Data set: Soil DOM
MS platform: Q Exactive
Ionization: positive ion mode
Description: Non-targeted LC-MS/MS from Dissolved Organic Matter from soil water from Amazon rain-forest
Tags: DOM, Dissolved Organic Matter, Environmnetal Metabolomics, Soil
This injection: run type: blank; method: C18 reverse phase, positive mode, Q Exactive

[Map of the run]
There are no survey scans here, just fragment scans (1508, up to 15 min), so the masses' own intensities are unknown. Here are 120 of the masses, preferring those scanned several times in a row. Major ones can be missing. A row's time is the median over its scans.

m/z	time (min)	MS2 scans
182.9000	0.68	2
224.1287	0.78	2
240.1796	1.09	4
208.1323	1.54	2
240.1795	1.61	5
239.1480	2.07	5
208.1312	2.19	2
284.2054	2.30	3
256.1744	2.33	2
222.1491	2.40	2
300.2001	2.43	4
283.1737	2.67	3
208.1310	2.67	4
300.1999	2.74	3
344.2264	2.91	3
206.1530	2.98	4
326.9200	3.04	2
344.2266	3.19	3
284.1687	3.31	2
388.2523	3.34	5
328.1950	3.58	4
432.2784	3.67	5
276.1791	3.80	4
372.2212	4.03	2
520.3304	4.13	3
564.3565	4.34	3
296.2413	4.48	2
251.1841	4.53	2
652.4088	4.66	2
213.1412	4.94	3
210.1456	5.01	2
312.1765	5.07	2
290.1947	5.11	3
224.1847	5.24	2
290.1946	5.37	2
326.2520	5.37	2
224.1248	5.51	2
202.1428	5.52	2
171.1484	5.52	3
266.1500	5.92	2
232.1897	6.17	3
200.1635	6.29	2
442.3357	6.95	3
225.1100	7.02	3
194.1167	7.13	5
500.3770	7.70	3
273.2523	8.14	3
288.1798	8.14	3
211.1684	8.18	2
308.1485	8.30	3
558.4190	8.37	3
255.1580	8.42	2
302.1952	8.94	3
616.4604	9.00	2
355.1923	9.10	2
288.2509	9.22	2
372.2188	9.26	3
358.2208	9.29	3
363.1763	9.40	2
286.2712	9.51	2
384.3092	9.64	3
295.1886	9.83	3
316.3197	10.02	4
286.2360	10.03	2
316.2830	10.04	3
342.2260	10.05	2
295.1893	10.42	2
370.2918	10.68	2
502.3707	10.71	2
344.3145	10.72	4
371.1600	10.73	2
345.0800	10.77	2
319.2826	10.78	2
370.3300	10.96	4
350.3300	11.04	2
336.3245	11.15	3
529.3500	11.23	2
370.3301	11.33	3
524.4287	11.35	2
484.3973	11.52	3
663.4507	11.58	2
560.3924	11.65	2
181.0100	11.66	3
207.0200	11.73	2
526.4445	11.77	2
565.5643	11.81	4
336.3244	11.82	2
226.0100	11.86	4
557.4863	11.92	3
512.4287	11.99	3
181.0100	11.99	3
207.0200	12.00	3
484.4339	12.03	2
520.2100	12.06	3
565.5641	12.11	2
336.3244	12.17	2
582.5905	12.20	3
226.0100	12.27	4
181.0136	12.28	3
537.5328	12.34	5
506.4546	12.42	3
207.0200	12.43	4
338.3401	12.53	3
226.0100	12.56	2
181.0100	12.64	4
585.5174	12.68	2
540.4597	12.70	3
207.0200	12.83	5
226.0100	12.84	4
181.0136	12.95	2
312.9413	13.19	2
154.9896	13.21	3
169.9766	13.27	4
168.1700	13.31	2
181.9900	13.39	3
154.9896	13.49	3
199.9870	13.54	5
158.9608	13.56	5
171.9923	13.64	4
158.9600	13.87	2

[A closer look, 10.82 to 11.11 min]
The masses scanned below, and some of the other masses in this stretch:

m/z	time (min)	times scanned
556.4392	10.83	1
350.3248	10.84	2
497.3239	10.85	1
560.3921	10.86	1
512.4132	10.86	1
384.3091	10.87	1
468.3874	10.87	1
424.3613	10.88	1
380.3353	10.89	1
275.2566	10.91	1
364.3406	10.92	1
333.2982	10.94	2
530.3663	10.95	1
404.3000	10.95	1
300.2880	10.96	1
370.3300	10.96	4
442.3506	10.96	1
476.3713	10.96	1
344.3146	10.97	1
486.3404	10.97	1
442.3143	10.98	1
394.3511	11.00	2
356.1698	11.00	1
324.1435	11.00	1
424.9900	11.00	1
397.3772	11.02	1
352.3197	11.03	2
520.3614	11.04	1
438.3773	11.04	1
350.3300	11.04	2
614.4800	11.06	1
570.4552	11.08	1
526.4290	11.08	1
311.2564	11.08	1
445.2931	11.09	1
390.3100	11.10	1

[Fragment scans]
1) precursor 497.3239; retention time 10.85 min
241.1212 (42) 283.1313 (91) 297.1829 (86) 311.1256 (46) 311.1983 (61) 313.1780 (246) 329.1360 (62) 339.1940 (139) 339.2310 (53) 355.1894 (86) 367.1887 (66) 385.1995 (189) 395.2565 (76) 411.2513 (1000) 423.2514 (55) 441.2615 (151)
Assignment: Composition C31H45O5+; not identified further. Estimated probability 0.94.
Peak formulas, by exact mass: m/z 441.2615 C27H37O5+ (C4H8 lost); m/z 423.2514 C27H35O4+ (C4H10O lost); m/z 411.2513 C26H35O4+ (C5H10O lost); m/z 395.2565 C26H35O3+; m/z 385.1995 C23H29O5+; m/z 367.1887 C23H27O4+; m/z 355.1894 C22H27O4+; m/z 339.2310 C23H31O2+; m/z 339.1940 C22H27O3+; m/z 329.1360 C19H21O5+; m/z 313.1780 C20H25O3+; m/z 311.1983 C21H27O2+; m/z 311.1256 C19H19O4+; m/z 297.1829 C20H25O2+; m/z 283.1313 C18H19O3+; m/z 241.1212 C16H17O2+

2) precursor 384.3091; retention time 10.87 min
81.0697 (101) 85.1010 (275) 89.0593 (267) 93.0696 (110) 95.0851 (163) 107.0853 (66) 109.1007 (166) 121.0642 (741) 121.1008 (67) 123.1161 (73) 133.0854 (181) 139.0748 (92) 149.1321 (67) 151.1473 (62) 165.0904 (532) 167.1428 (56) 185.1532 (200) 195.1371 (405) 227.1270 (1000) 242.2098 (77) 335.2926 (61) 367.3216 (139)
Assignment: Ion C22H42NO4+, likely [M+NH4]+ of C22H38O4; structure open. Estimated probability 0.94.
Peak formulas, by exact mass: m/z 242.2098 C14H28NO2+; m/z 227.1270 C12H19O4+; m/z 195.1371 C12H19O2+; m/z 185.1532 C11H21O2+; m/z 167.1428 C11H19O+; m/z 165.0904 C10H13O2+; m/z 151.1473 C11H19+; m/z 149.1321 C11H17+; m/z 139.0748 C8H11O2+; m/z 123.1161 C9H15+; m/z 121.1008 C9H13+; m/z 121.0642 C8H9O+; m/z 109.1007 C8H13+; m/z 107.0853 C8H11+; m/z 95.0851 C7H11+; m/z 93.0696 C7H9+; m/z 85.1010 C6H13+; m/z 81.0697 C6H9+

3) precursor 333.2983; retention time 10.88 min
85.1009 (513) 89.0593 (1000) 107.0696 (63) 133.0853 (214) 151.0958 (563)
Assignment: Composition C19H41O4+; not identified further. Estimated probability 1.00. Class: Organooxygen compounds.
Peak formulas, by exact mass: m/z 151.0958 C6H15O4+; m/z 107.0696 C4H11O3+; m/z 85.1009 C6H13+

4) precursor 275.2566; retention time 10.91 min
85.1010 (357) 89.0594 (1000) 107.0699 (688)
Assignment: Likely 2-(2-dodecoxyethoxy)ethanol, CCCCCCCCCCCCOCCOCCO or a close isomer (C16H34O3, [M+H]+). Estimated probability 0.76. Class: Organooxygen compounds.
Peak formulas, by exact mass: m/z 107.0699 C4H11O3+; m/z 85.1010 C6H13+

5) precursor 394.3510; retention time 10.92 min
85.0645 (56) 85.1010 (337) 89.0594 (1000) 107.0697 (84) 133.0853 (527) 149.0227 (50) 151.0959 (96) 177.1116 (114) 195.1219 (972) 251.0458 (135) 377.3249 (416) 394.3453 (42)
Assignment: Ion C21H48NO5+, likely [M+NH4]+ of C21H44O5; structure open. Estimated probability 0.95. Class: Organooxygen compounds.
Peak formulas, by exact mass: m/z 377.3249 C21H45O5+ (NH3 lost); m/z 195.1219 C8H19O5+; m/z 151.0959 C6H15O4+; m/z 107.0697 C4H11O3+; m/z 85.1010 C6H13+; m/z 85.0645 C5H9O+

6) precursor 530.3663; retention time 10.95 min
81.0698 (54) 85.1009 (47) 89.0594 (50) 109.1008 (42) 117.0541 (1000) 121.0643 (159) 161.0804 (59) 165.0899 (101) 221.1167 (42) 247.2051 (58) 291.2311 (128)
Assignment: Tentatively CCCCCCCCCc1ccc(OCCOCCOCCOCCOCCOCC(=O)OC)cc1 or a related isomer (C28H48O8, [M+NH4]+). Estimated probability 0.51.
Candidates for C28H48O8 [M+NH4]+, with the chance of each: CCCCCCCCCc1ccc(OCCOCCOCCOCCOCCOCC(=O)OC)cc1, p=0.27; CCCCCCC(C)(C)c1ccc(OCCOCCOCCOCCOCCOCC(=O)OC)cc1 (in silico), p=0.09; not listed, p=0.64
Peak formulas, by exact mass: m/z 291.2311 C19H31O2+; m/z 247.2051 C17H27O+; m/z 221.1167 C13H17O3+; m/z 165.0899 C10H13O2+; m/z 161.0804 C7H13O4+; m/z 121.0643 C8H9O+; m/z 117.0541 C5H9O3+; m/z 109.1008 C8H13+; m/z 85.1009 C6H13+; m/z 81.0698 C6H9+

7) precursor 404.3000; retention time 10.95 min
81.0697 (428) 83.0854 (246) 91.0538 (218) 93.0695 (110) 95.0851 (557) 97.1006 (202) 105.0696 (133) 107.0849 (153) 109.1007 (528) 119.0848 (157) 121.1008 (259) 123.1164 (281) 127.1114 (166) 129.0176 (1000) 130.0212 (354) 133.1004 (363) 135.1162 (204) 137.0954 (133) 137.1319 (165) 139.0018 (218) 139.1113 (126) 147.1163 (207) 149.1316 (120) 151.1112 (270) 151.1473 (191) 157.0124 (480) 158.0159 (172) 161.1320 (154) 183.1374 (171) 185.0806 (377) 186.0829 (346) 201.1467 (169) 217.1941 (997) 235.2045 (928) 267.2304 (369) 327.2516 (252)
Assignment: Ion C21H42NO6+, likely [M+NH4]+ of C21H38O6; structure open. Estimated probability 0.97.
Peak formulas, by exact mass: m/z 327.2516 C19H35O4+ (C2H7NO2 lost); m/z 267.2304 C17H31O2+; m/z 217.1941 C16H25+; m/z 201.1467 C11H21O3+; m/z 185.0806 C9H13O4+; m/z 183.1374 C11H19O2+; m/z 161.1320 C12H17+; m/z 157.0124 C6H5O5+; m/z 151.1473 C11H19+; m/z 151.1112 C10H15O+; m/z 149.1316 C11H17+; m/z 147.1163 C11H15+; m/z 139.1113 C9H15O+; m/z 137.1319 C10H17+; m/z 137.0954 C9H13O+; m/z 135.1162 C10H15+; m/z 133.1004 C10H13+; m/z 129.0176 C5H5O4+; m/z 127.1114 C8H15O+; m/z 123.1164 C9H15+; m/z 121.1008 C9H13+; m/z 119.0848 C9H11+; m/z 109.1007 C8H13+; m/z 107.0849 C8H11+; m/z 105.0696 C8H9+; m/z 97.1006 C7H13+; m/z 95.0851 C7H11+; m/z 93.0695 C7H9+; m/z 91.0538 C7H7+; m/z 83.0854 C6H11+; m/z 81.0697 C6H9+

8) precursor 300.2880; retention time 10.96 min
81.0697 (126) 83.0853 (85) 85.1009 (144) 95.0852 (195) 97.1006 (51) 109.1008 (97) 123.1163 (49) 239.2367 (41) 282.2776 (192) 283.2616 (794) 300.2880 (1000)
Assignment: Likely Palmitoylethanolamide, CCCCCCCCCCCCCCCC(=O)NCCO or a close isomer (C18H37NO2, [M+H]+). Estimated probability 0.76. Class: Organonitrogen compounds.
Peak formulas, by exact mass: m/z 300.2880 C18H38NO2+ (precursor); m/z 283.2616 C18H35O2+ (NH3 lost); m/z 282.2776 C18H36NO+ (H2O lost); m/z 239.2367 C16H31O+ (C2H7NO lost); m/z 123.1163 C9H15+; m/z 109.1008 C8H13+; m/z 97.1006 C7H13+; m/z 95.0852 C7H11+; m/z 85.1009 C6H13+; m/z 83.0853 C6H11+; m/z 81.0697 C6H9+

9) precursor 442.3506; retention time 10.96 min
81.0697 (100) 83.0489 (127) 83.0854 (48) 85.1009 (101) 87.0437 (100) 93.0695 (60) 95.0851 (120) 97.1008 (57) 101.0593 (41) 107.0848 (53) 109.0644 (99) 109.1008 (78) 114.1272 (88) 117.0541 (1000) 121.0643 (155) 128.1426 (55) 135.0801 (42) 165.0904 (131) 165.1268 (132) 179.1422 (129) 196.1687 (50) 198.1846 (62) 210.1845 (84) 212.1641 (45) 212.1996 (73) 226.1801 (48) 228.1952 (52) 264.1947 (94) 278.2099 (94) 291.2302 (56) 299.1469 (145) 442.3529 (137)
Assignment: Best ion formula, uncertain: C25H48NO5+. Another ion of the same compound would help confirm this. Estimated probability 0.79.
Peak formulas, by exact mass: m/z 442.3529 C25H48NO5+ (precursor); m/z 228.1952 C13H26NO2+; m/z 226.1801 C13H24NO2+; m/z 212.1996 C13H26NO+; m/z 212.1641 C12H22NO2+; m/z 210.1845 C13H24NO+; m/z 198.1846 C12H24NO+; m/z 196.1687 C12H22NO+; m/z 179.1422 C12H19O+; m/z 165.1268 C11H17O+; m/z 165.0904 C10H13O2+; m/z 135.0801 C9H11O+; m/z 128.1426 C8H18N+; m/z 121.0643 C8H9O+; m/z 117.0541 C5H9O3+; m/z 114.1272 C7H16N+; m/z 109.1008 C8H13+; m/z 109.0644 C7H9O+; m/z 107.0848 C8H11+; m/z 101.0593 C5H9O2+; m/z 97.1008 C7H13+; m/z 95.0851 C7H11+; m/z 93.0695 C7H9+; m/z 87.0437 C4H7O2+; m/z 85.1009 C6H13+; m/z 83.0854 C6H11+; m/z 83.0489 C5H7O+; m/z 81.0697 C6H9+

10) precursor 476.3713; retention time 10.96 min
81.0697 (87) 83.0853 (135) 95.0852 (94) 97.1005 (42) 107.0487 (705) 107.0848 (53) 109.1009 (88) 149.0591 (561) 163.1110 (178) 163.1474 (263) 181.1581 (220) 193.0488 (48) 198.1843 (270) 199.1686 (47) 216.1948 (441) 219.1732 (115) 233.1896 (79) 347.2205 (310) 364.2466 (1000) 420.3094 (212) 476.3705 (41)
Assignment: Best ion formula, uncertain: C29H50NO4+. Estimated probability 0.85.
Peak formulas, by exact mass: m/z 476.3705 C29H50NO4+ (precursor); m/z 420.3094 C25H42NO4+ (C4H8 lost); m/z 364.2466 C21H34NO4+; m/z 347.2205 C21H31O4+; m/z 233.1896 C16H25O+; m/z 219.1732 C15H23O+; m/z 216.1948 C12H26NO2+; m/z 199.1686 C12H23O2+; m/z 198.1843 C12H24NO+; m/z 193.0488 C10H9O4+; m/z 181.1581 C12H21O+; m/z 163.1474 C12H19+; m/z 163.1110 C11H15O+; m/z 149.0591 C9H9O2+; m/z 109.1009 C8H13+; m/z 107.0848 C8H11+; m/z 107.0487 C7H7O+; m/z 97.1005 C7H13+; m/z 95.0852 C7H11+; m/z 83.0853 C6H11+; m/z 81.0697 C6H9+

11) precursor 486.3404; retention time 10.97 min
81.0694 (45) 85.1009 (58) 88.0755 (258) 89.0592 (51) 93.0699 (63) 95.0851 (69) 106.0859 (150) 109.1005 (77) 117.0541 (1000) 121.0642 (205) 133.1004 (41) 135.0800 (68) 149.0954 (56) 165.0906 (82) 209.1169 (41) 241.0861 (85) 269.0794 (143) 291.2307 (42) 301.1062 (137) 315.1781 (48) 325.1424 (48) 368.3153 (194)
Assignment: Composition C26H48NO7+; not identified further. Estimated probability 0.99.
Peak formulas, by exact mass: m/z 368.3153 C22H42NO3+; m/z 315.1781 C16H27O6+; m/z 291.2307 C19H31O2+; m/z 209.1169 C12H17O3+; m/z 165.0906 C10H13O2+; m/z 149.0954 C10H13O+; m/z 135.0800 C9H11O+; m/z 133.1004 C10H13+; m/z 121.0642 C8H9O+; m/z 117.0541 C5H9O3+; m/z 109.1005 C8H13+; m/z 95.0851 C7H11+; m/z 93.0699 C7H9+; m/z 85.1009 C6H13+; m/z 81.0694 C6H9+

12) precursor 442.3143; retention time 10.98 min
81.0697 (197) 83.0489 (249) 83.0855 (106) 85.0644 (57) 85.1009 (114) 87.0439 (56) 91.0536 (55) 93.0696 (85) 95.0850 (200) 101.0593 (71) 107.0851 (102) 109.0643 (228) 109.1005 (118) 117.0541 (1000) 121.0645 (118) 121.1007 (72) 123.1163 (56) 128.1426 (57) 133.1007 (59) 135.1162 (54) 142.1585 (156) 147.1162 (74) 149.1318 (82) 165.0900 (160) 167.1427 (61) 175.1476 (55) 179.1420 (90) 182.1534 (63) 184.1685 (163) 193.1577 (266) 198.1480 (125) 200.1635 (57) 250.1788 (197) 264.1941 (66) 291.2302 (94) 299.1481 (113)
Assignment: Best ion formula, uncertain: C24H44NO6+. Estimated probability 0.90.
Peak formulas, by exact mass: m/z 299.1481 C15H23O6+; m/z 291.2302 C19H31O2+; m/z 264.1941 C16H26NO2+; m/z 250.1788 C15H24NO2+; m/z 200.1635 C11H22NO2+; m/z 198.1480 C11H20NO2+; m/z 193.1577 C13H21O+; m/z 184.1685 C11H22NO+; m/z 182.1534 C11H20NO+; m/z 179.1420 C12H19O+; m/z 175.1476 C13H19+; m/z 167.1427 C11H19O+; m/z 165.0900 C10H13O2+; m/z 149.1318 C11H17+; m/z 147.1162 C11H15+; m/z 135.1162 C10H15+; m/z 133.1007 C10H13+; m/z 123.1163 C9H15+; m/z 121.1007 C9H13+; m/z 121.0645 C8H9O+; m/z 117.0541 C5H9O3+; m/z 109.1005 C8H13+; m/z 109.0643 C7H9O+; m/z 107.0851 C8H11+; m/z 101.0593 C5H9O2+; m/z 95.0850 C7H11+; m/z 93.0696 C7H9+; m/z 91.0536 C7H7+; m/z 87.0439 C4H7O2+; m/z 85.1009 C6H13+; m/z 85.0644 C5H9O+; m/z 83.0855 C6H11+; m/z 83.0489 C5H7O+; m/z 81.0697 C6H9+

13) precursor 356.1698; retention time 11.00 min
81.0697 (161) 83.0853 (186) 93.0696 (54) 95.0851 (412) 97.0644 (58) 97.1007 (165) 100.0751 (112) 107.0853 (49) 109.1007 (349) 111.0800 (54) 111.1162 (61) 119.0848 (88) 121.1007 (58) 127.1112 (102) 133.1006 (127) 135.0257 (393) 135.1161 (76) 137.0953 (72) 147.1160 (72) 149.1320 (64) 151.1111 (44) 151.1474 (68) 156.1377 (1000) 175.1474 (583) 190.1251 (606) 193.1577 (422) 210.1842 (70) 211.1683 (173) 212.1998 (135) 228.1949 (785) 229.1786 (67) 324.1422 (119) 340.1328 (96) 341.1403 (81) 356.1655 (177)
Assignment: Formula candidates: C18H30NO2S2+ 0.80. Top candidate: [M+H]+ of C18H29NO2S2. If C18H30NO2S2+: assigned product ions: 228.1949 C13H26NO2+, 212.1998 C13H26NO+, 211.1683 C13H23O2+, 210.1842 C13H24NO+, 193.1577 C13H21O+, 190.1251 C9H20NOS+, 175.1474 C13H19+, 156.1377 C9H18NO+, 151.1474 C11H19+, 151.1111 C10H15O+, 149.1320 C11H17+, 147.1160 C11H15+, 137.0953 C9H13O+, 135.1161 C10H15+, 135.0257 C8H7S+, 133.1006 C10H13+, 127.1112 C8H15O+, 121.1007 C9H13+, 119.0848 C9H11+, 111.1162 C8H15+, 111.0800 C7H11O+, 109.1007 C8H13+, 107.0853 C8H11+, 100.0751 C5H10NO+, 97.1007 C7H13+, 97.0644 C6H9O+, 95.0851 C7H11+, 93.0696 C7H9+, 83.0853 C6H11+, 81.0697 C6H9+. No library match.

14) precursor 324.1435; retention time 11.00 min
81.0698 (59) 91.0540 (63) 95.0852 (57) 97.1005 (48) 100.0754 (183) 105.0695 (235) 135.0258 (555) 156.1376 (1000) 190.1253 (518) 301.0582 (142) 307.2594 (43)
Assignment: Formula C17H25NOS2 ([M+H]+), rings plus double bonds: 6. No structure assigned.
Peak formulas, by exact mass: m/z 190.1253 C9H20NOS+; m/z 156.1376 C9H18NO+; m/z 135.0258 C8H7S+; m/z 105.0695 C8H9+; m/z 100.0754 C5H10NO+; m/z 97.1005 C7H13+; m/z 95.0852 C7H11+; m/z 91.0540 C7H7+; m/z 81.0698 C6H9+

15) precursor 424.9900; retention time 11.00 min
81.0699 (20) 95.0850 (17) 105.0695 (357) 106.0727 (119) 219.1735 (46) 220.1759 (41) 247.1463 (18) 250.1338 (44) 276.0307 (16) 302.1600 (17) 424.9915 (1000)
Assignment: Small ions: 105.0695 C8H9+, 81.0699 C6H9+. No confident formula. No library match.

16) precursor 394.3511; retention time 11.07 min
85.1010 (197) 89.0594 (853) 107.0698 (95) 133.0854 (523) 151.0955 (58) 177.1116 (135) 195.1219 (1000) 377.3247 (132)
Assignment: Ion C21H48NO5+, likely [M+NH4]+ of C21H44O5; structure open. Estimated probability 0.96. Class: Organooxygen compounds.
Candidates for C21H44O5 [M+NH4]+, with the chance of each: 2-[2-[2-(2-tridecoxyethoxy)ethoxy]ethoxy]ethanol, CCCCCCCCCCCCCOCCOCCOCCOCCO, p=0.13; 2-[2-[2-(2-tridecan-7-yloxyethoxy)ethoxy]ethoxy]ethanol, CCCCCCC(CCCCCC)OCCOCCOCCOCCO, p=0.06; CCCCCCCCCCCC(C)OCCOCCOCCOCCO (in silico), p=0.04; not listed, p=0.77
Peak formulas, by exact mass: m/z 377.3247 C21H45O5+ (NH3 lost); m/z 195.1219 C8H19O5+; m/z 151.0955 C6H15O4+; m/z 107.0698 C4H11O3+; m/z 85.1010 C6H13+

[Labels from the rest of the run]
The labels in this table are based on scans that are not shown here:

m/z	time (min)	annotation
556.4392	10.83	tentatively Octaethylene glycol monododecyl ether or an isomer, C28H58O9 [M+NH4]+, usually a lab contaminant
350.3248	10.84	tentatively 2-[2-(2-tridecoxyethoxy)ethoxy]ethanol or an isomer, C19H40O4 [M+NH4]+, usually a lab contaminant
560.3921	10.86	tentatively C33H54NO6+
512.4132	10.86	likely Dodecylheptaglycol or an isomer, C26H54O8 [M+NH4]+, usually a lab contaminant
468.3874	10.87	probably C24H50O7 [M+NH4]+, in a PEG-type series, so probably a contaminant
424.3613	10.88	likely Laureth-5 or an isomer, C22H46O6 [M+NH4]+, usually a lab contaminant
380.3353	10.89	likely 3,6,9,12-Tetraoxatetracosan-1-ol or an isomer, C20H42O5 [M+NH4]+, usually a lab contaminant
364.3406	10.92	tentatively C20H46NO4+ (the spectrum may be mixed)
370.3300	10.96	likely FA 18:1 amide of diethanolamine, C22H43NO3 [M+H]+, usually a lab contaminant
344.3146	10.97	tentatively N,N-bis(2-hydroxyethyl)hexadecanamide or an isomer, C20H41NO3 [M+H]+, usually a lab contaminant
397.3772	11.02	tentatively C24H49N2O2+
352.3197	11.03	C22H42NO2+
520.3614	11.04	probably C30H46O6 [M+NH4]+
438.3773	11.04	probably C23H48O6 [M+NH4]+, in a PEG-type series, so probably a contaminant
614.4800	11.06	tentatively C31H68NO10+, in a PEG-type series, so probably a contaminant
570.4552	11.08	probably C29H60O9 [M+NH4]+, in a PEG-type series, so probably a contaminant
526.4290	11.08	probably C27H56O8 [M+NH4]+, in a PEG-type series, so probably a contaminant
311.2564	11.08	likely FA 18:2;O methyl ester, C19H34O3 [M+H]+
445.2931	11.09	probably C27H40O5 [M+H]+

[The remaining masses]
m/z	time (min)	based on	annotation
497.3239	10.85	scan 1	C31H45O5+
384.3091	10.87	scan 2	probably C22H38O4 [M+NH4]+
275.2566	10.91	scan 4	likely 2-(2-dodecoxyethoxy)ethanol or an isomer, C16H34O3 [M+H]+, usually a lab contaminant
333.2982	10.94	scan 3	C19H41O4+
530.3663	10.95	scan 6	tentatively CCCCCCCCCc1ccc(OCCOCCOCCOCCOCCOCC(=O)OC)cc1 or an isomer, C28H48O8 [M+NH4]+, usually a lab contaminant
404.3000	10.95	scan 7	probably C21H38O6 [M+NH4]+
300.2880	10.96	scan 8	likely Palmitoylethanolamide or an isomer, C18H37NO2 [M+H]+
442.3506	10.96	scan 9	tentatively C25H48NO5+
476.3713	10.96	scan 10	tentatively C29H50NO4+
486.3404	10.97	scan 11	C26H48NO7+
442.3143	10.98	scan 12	tentatively C24H44NO6+
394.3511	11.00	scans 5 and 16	probably C21H44O5 [M+NH4]+, in a PEG-type series, so probably a contaminant
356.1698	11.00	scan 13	no label
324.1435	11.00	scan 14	probably C17H25NOS2 [M+H]+
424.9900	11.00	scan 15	no label
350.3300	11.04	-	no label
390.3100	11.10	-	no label